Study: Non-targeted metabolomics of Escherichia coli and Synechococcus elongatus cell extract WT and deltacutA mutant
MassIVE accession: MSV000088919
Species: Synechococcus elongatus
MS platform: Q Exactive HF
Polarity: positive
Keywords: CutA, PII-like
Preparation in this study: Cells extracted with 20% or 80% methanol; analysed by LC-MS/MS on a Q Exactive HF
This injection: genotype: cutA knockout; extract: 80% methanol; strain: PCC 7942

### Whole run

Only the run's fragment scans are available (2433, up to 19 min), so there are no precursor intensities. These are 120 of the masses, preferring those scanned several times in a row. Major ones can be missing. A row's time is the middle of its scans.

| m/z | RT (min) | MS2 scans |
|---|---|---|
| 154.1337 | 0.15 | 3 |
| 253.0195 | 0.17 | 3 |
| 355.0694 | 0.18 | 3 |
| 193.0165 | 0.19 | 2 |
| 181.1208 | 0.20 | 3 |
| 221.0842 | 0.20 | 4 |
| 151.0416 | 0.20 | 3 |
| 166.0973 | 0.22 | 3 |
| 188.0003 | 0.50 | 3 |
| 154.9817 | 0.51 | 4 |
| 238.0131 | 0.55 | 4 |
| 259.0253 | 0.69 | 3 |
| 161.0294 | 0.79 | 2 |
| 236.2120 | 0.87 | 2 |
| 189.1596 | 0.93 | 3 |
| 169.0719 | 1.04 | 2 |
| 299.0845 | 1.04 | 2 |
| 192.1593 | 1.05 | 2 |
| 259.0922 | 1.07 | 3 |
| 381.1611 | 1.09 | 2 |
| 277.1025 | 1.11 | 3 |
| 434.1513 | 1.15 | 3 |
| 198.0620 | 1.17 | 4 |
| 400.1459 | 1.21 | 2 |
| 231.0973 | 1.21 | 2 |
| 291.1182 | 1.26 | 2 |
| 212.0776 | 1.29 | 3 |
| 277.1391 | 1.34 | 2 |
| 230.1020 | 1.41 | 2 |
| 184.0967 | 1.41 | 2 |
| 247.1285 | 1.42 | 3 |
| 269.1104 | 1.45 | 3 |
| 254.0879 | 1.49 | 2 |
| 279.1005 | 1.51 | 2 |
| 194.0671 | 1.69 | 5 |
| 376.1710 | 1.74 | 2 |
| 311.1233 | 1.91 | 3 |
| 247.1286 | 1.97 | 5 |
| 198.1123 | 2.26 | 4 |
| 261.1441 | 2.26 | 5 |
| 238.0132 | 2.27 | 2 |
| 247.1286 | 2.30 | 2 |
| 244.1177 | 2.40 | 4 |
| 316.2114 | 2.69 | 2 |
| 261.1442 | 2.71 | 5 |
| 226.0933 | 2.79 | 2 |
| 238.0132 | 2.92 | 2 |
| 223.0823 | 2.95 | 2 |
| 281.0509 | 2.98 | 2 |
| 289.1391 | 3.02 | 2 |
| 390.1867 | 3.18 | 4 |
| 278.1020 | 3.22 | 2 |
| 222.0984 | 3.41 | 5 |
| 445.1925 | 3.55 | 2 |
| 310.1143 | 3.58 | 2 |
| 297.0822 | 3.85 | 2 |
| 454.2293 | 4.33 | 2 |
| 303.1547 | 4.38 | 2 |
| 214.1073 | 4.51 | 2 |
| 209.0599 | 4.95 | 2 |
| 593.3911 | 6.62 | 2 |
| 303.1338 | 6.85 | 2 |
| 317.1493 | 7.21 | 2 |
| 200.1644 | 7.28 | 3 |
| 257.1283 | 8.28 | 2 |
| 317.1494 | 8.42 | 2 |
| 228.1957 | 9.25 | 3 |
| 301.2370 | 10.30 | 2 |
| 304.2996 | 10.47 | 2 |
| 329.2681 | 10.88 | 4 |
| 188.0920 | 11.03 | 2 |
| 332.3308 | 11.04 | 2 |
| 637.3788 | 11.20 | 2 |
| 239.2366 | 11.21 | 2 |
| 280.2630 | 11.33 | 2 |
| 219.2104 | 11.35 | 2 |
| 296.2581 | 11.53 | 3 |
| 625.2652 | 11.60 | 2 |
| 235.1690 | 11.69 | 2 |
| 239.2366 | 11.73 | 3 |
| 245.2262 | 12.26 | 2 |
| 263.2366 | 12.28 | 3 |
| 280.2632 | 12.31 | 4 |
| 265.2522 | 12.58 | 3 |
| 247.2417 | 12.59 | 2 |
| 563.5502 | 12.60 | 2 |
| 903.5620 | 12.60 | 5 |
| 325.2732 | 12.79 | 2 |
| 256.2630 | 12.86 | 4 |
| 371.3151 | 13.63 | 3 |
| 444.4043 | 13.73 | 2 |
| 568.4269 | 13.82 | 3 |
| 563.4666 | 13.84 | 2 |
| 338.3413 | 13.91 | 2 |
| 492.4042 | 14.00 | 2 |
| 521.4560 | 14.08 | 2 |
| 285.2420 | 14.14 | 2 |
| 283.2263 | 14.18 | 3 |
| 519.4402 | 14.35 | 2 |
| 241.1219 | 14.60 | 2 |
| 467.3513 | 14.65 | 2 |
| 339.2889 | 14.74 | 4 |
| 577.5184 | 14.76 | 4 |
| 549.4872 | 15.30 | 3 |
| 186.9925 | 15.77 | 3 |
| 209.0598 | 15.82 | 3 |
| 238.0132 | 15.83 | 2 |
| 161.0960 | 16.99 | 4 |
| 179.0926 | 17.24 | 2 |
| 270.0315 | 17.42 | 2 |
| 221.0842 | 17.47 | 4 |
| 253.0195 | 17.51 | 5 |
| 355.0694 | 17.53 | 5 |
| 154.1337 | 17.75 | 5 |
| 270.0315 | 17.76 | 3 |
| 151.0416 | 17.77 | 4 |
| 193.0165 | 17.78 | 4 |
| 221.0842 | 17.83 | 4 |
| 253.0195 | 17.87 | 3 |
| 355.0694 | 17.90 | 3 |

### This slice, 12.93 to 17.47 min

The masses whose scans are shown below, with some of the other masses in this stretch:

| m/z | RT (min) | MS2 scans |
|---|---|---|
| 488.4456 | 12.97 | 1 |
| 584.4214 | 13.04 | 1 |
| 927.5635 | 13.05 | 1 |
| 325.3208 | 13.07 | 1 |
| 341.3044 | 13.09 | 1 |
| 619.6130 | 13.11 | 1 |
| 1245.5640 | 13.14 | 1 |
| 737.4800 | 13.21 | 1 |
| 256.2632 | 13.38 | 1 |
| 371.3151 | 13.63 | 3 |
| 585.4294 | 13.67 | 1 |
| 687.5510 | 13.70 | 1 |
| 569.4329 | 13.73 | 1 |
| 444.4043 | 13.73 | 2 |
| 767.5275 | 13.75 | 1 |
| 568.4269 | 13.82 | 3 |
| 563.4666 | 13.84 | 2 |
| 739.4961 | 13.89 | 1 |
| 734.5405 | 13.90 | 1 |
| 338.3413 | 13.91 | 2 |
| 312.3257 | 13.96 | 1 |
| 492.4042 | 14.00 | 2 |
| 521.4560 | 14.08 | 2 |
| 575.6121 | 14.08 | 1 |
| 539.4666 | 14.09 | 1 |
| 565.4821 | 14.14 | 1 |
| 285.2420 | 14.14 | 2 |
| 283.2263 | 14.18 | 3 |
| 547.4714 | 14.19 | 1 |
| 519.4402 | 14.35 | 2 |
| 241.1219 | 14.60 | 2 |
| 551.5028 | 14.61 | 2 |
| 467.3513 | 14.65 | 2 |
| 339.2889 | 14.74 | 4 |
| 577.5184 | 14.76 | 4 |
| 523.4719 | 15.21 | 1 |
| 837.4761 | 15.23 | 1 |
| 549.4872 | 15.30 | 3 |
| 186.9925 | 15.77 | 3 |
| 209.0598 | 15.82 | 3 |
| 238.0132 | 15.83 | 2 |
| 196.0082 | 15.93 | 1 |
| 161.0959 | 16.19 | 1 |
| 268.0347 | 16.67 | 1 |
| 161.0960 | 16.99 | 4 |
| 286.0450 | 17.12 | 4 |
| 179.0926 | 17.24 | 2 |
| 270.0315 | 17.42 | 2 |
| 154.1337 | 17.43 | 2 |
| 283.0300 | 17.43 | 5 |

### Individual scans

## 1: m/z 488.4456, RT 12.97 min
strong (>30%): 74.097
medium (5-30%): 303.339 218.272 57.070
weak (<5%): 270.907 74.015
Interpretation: Best ion formula, uncertain: C32H58NO2+. Confidence 0.66.
Peaks: m/z 57.070 C4H9+; m/z 74.097 C4H12N+

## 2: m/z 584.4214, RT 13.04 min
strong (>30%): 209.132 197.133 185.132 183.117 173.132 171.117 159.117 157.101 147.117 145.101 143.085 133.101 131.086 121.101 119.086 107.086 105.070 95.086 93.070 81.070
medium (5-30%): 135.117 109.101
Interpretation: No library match. Formula: undetermined. Fragments with one fitting formula: 173.132 C13H17+, 159.117 C12H15+, 157.101 C12H13+, 145.101 C11H13+, 143.085 C11H11+, 135.117 C10H15+, 133.101 C10H13+, 131.086 C10H11+, 121.101 C9H13+, 119.086 C9H11+, 109.101 C8H13+, 107.086 C8H11+, 105.070 C8H9+, 95.086 C7H11+, 93.070 C7H9+, 81.070 C6H9+.

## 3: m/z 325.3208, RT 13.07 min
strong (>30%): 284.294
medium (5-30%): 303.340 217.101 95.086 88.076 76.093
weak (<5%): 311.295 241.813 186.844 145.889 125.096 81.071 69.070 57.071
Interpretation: Best ion formula, uncertain: C20H41N2O+.

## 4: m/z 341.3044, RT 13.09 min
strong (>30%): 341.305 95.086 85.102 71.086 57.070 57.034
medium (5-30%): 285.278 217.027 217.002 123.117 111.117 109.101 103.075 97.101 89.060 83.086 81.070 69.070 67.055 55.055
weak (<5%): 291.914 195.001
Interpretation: A weak lead: MG 18:0, C21H42O4, [M+H-H2O]+. Confidence 0.54.
Peaks: m/z 55.055 C4H7+; m/z 57.034 C3H5O+; m/z 57.070 C4H9+; m/z 67.055 C5H7+; m/z 69.070 C5H9+; m/z 71.086 C5H11+; m/z 81.070 C6H9+; m/z 83.086 C6H11+; m/z 85.102 C6H13+; m/z 95.086 C7H11+; m/z 97.101 C7H13+; m/z 103.075 C5H11O2+; m/z 109.101 C8H13+; m/z 111.117 C8H15+; m/z 123.117 C9H15+; m/z 341.305 C21H41O3+ (precursor)

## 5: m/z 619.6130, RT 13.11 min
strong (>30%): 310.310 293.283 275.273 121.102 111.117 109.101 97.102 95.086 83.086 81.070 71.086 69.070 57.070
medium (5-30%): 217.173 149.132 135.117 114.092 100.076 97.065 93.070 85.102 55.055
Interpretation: Composition C40H79N2O2+; not identified further. Confidence 0.95.
Peaks: m/z 55.055 C4H7+; m/z 57.070 C4H9+; m/z 69.070 C5H9+; m/z 71.086 C5H11+; m/z 81.070 C6H9+; m/z 83.086 C6H11+; m/z 85.102 C6H13+; m/z 93.070 C7H9+; m/z 95.086 C7H11+; m/z 97.065 C6H9O+; m/z 97.102 C7H13+; m/z 100.076 C5H10NO+; m/z 109.101 C8H13+; m/z 111.117 C8H15+; m/z 114.092 C6H12NO+; m/z 121.102 C9H13+; m/z 135.117 C10H15+; m/z 149.132 C11H17+; m/z 275.273 C20H35+

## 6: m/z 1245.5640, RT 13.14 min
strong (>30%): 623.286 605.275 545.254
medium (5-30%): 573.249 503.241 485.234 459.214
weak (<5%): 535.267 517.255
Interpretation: Best ion formula, uncertain: C72H77N8O12+. Some main peaks are unassigned, so the spectrum may be mixed.

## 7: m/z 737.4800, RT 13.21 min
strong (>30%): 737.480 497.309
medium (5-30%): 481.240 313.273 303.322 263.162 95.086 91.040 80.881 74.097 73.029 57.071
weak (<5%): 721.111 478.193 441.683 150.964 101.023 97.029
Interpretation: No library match. Formula: undetermined. Fragments with one fitting formula: 101.023 C4H5O3+, 97.029 C5H5O2+, 95.086 C7H11+, 91.040 C3H7O3+.

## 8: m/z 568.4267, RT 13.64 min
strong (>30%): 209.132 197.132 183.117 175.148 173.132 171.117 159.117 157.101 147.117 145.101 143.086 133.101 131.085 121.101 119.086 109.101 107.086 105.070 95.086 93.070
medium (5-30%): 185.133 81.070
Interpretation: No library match. Formula: undetermined. Fragments with one fitting formula: 173.132 C13H17+, 159.117 C12H15+, 157.101 C12H13+, 147.117 C11H15+, 145.101 C11H13+, 143.086 C11H11+, 133.101 C10H13+, 131.085 C10H11+, 121.101 C9H13+, 119.086 C9H11+, 109.101 C8H13+, 107.086 C8H11+, 105.070 C8H9+, 95.086 C7H11+, 93.070 C7H9+, 81.070 C6H9+.

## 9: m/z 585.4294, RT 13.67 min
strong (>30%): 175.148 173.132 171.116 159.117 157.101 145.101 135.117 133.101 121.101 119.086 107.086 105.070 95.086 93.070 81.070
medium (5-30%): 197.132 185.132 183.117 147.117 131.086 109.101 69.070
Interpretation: [M+H]+ of C40H56O3; probably Antheraxanthin, CC(C=CC=C(C)C=CC1=C(C)CC(O)CC1(C)C)=CC=CC=C(C)C=CC=C(C)C=CC12OC1(C)CC(O)CC2(C)C or a near isomer. Confidence 0.83. Likely class: Prenol lipids.
Peaks: m/z 69.070 C5H9+; m/z 81.070 C6H9+; m/z 93.070 C7H9+; m/z 95.086 C7H11+; m/z 105.070 C8H9+; m/z 107.086 C8H11+; m/z 109.101 C8H13+; m/z 119.086 C9H11+; m/z 121.101 C9H13+; m/z 131.086 C10H11+; m/z 133.101 C10H13+; m/z 135.117 C10H15+; m/z 145.101 C11H13+; m/z 147.117 C11H15+; m/z 157.101 C12H13+; m/z 159.117 C12H15+; m/z 171.116 C13H15+; m/z 173.132 C13H17+; m/z 175.148 C13H19+; m/z 183.117 C14H15+; m/z 185.132 C14H17+
Possible structures for C40H56O3 [M+H]+ (probability): 0.46 Antheraxanthin, CC(C=CC=C(C)C=CC1=C(C)CC(O)CC1(C)C)=CC=CC=C(C)C=CC=C(C)C=CC12OC1(C)CC(O)CC2(C)C; 0.14 Flavoxanthin, CC(C=CC=C(C)C=CC1C(C)=CC(O)CC1(C)C)=CC=CC=C(C)C=CC=C(C)C1C=C2C(C)(C)CC(O)CC2(C)O1; 0.07 CC(C=CC=C(C)C=CC1C(C)=CC(O)CC1(C)C)=CC=CC=C(C)C=CC=C(C)C=CC1(O)C(C)=CC(O)CC1(C)C; 0.33 something else

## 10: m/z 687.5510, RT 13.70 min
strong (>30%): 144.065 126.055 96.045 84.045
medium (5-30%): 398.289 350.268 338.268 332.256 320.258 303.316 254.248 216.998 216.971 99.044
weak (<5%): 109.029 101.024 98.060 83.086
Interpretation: Ion C38H75N2O8+, likely [M+H]+ of C38H74N2O8; structure open. Confidence 0.80.
Peaks: m/z 83.086 C6H11+; m/z 84.045 C4H6NO+; m/z 96.045 C5H6NO+; m/z 98.060 C5H8NO+; m/z 99.044 C5H7O2+; m/z 101.024 C4H5O3+; m/z 109.029 C6H5O2+; m/z 126.055 C6H8NO2+; m/z 144.065 C6H10NO3+; m/z 216.998 C7H5O8+; m/z 254.248 C16H32NO+
Possible structures for C38H74N2O8 [M+H]+ (probability): 0.06 CC(C)CCCCCCCCCCC(O)CC(=O)NC1C(O)OC(CO)C(O)C1NC(=O)CC(O)CCCCCCCCCCC(C)C (in silico); 0.05 CCCCCCCCCCCCCC(O)CC(=O)NC1C(O)OC(CO)C(O)C1NC(=O)CC(O)CCCCCCCCCCCCC (in silico); 0.89 something else

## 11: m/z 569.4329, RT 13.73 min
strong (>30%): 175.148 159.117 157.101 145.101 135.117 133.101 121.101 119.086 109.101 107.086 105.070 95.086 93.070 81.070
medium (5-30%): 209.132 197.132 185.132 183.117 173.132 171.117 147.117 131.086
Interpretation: [M+H]+ of C40H56O2; a weak lead is Zeaxanthin, CC(C=CC=C(C)C=CC1=C(C)CC(O)CC1(C)C)=CC=CC=C(C)C=CC=C(C)C=CC1=C(C)CC(O)CC1(C)C or something close to it. Confidence 0.59. Likely class: Prenol lipids. This scan alone may not settle the call.
Peaks: m/z 81.070 C6H9+; m/z 93.070 C7H9+; m/z 95.086 C7H11+; m/z 105.070 C8H9+; m/z 107.086 C8H11+; m/z 109.101 C8H13+; m/z 119.086 C9H11+; m/z 121.101 C9H13+; m/z 131.086 C10H11+; m/z 133.101 C10H13+; m/z 135.117 C10H15+; m/z 145.101 C11H13+; m/z 147.117 C11H15+; m/z 157.101 C12H13+; m/z 159.117 C12H15+; m/z 171.117 C13H15+; m/z 173.132 C13H17+; m/z 175.148 C13H19+; m/z 183.117 C14H15+; m/z 185.132 C14H17+; m/z 197.132 C15H17+
Possible structures for C40H56O2 [M+H]+ (probability): 0.41 Zeaxanthin, CC(C=CC=C(C)C=CC1=C(C)CC(O)CC1(C)C)=CC=CC=C(C)C=CC=C(C)C=CC1=C(C)CC(O)CC1(C)C; 0.59 something else

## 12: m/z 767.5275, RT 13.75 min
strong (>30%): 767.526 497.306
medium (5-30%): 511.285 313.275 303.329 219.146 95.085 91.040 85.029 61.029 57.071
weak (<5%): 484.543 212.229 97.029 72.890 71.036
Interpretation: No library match. Formula: undetermined. Fragments with one fitting formula: 97.029 C5H5O2+, 95.085 C7H11+, 85.029 C4H5O2+.

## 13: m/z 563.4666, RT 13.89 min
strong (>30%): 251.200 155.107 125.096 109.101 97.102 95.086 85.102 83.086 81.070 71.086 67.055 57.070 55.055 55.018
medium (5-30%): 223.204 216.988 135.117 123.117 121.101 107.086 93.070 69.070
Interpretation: Best ion formula, uncertain: C35H63O5+.
Peaks: m/z 55.018 C3H3O+; m/z 55.055 C4H7+; m/z 57.070 C4H9+; m/z 67.055 C5H7+; m/z 69.070 C5H9+; m/z 71.086 C5H11+; m/z 81.070 C6H9+; m/z 83.086 C6H11+; m/z 85.102 C6H13+; m/z 93.070 C7H9+; m/z 95.086 C7H11+; m/z 97.102 C7H13+; m/z 107.086 C8H11+; m/z 109.101 C8H13+; m/z 121.101 C9H13+; m/z 123.117 C9H15+; m/z 125.096 C8H13O+; m/z 135.117 C10H15+; m/z 155.107 C9H15O2+; m/z 251.200 C16H27O2+

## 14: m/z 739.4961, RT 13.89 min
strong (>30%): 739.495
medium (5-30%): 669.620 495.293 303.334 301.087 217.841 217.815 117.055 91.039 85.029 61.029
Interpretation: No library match. Formula: undetermined. Fragments with one fitting formula: 117.055 C5H9O3+, 91.039 C3H7O3+, 85.029 C4H5O2+.

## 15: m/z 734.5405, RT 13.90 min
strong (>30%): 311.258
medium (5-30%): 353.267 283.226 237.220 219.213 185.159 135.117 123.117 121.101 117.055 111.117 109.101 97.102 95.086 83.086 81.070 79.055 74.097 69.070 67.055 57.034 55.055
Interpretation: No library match. Formula: undetermined. Fragments with one fitting formula: 135.117 C10H15+, 123.117 C9H15+, 117.055 C5H9O3+, 111.117 C8H15+, 109.101 C8H13+, 97.102 C7H13+, 95.086 C7H11+, 83.086 C6H11+, 81.070 C6H9+, 79.055 C6H7+, 74.097 C4H12N+, 69.070 C5H9+, 67.055 C5H7+, 57.034 C3H5O+, 55.055 C4H7+.

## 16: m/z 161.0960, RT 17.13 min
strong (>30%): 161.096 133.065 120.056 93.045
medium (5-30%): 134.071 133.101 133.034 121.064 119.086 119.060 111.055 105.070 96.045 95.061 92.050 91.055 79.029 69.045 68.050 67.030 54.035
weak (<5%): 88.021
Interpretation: Best ion formula, uncertain: C11H13O+.

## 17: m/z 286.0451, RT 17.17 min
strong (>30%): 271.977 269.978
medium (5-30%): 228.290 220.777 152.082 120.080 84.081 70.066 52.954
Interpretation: Likely inorganic or metal-containing ion. This scan alone may not settle the call. Confidence 0.78.

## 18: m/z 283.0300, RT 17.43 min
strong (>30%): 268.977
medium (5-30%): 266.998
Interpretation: Likely inorganic or metal-containing ion. Confidence 0.80.

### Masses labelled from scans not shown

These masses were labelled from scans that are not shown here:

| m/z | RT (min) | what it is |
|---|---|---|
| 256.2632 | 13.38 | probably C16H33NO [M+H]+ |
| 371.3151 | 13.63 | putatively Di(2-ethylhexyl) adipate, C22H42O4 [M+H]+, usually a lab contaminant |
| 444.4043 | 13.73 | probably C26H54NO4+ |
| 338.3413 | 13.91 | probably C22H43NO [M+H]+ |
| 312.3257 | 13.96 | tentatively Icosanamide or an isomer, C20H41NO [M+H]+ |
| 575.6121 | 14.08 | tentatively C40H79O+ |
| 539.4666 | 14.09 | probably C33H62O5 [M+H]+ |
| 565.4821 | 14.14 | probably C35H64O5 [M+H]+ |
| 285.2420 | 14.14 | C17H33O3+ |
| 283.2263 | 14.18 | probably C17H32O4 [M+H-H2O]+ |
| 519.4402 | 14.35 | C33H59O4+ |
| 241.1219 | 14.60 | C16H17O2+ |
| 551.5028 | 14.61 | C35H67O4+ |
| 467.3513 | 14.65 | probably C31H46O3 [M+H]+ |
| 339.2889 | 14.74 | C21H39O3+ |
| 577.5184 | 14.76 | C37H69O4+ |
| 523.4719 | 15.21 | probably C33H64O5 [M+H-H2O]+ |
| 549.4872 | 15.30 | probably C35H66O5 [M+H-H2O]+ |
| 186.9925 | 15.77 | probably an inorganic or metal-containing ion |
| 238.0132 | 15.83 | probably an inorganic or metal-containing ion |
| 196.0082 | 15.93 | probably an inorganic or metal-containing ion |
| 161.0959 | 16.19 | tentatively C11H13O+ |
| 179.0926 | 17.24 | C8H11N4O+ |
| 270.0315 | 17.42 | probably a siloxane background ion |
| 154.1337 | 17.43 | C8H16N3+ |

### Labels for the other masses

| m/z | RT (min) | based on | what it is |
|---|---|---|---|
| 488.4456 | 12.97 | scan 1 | tentatively C32H58NO2+ |
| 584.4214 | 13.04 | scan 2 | unknown |
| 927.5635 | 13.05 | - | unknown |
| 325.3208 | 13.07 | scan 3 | tentatively C20H41N2O+ |
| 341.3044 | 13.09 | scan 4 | tentatively MG 18:0, C21H42O4 [M+H-H2O]+ |
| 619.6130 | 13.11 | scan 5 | C40H79N2O2+ |
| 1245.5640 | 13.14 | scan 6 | tentatively C72H77N8O12+ (the spectrum may be mixed) |
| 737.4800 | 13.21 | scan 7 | unknown |
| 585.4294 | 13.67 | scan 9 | likely Antheraxanthin or an isomer, C40H56O3 [M+H]+ |
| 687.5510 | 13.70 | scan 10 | probably C38H74N2O8 [M+H]+ |
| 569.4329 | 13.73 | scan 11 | tentatively Zeaxanthin or an isomer, C40H56O2 [M+H]+ |
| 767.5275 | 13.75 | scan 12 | unknown |
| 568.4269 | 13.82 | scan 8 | unknown |
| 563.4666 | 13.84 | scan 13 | tentatively C35H63O5+ |
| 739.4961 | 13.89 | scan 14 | unknown |
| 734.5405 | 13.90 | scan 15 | unknown |
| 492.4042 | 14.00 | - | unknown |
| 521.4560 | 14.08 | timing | probably [M+H-H2O]+ of the molecule that gives 539.4666 (C33H62O5) |
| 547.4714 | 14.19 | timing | probably [M+H-H2O]+ of the molecule that gives 565.4821 (C35H64O5) |
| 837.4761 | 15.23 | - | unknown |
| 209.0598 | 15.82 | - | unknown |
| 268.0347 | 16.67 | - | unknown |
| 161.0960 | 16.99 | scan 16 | tentatively C11H13O+ |
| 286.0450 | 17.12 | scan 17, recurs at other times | probably an inorganic or metal-containing ion (perhaps background, or a peak's tail) |
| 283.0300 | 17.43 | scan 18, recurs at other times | probably an inorganic or metal-containing ion (perhaps background, or a peak's tail) |

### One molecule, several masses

- At 14.09 min, 2 masses probably come from one molecule, C33H62O5: 539.4666 [M+H]+ and 521.4560 [M+H-H2O]+.
- At 14.14 min, 2 masses probably come from one molecule, C35H64O5: 565.4821 [M+H]+ and 547.4714 [M+H-H2O]+.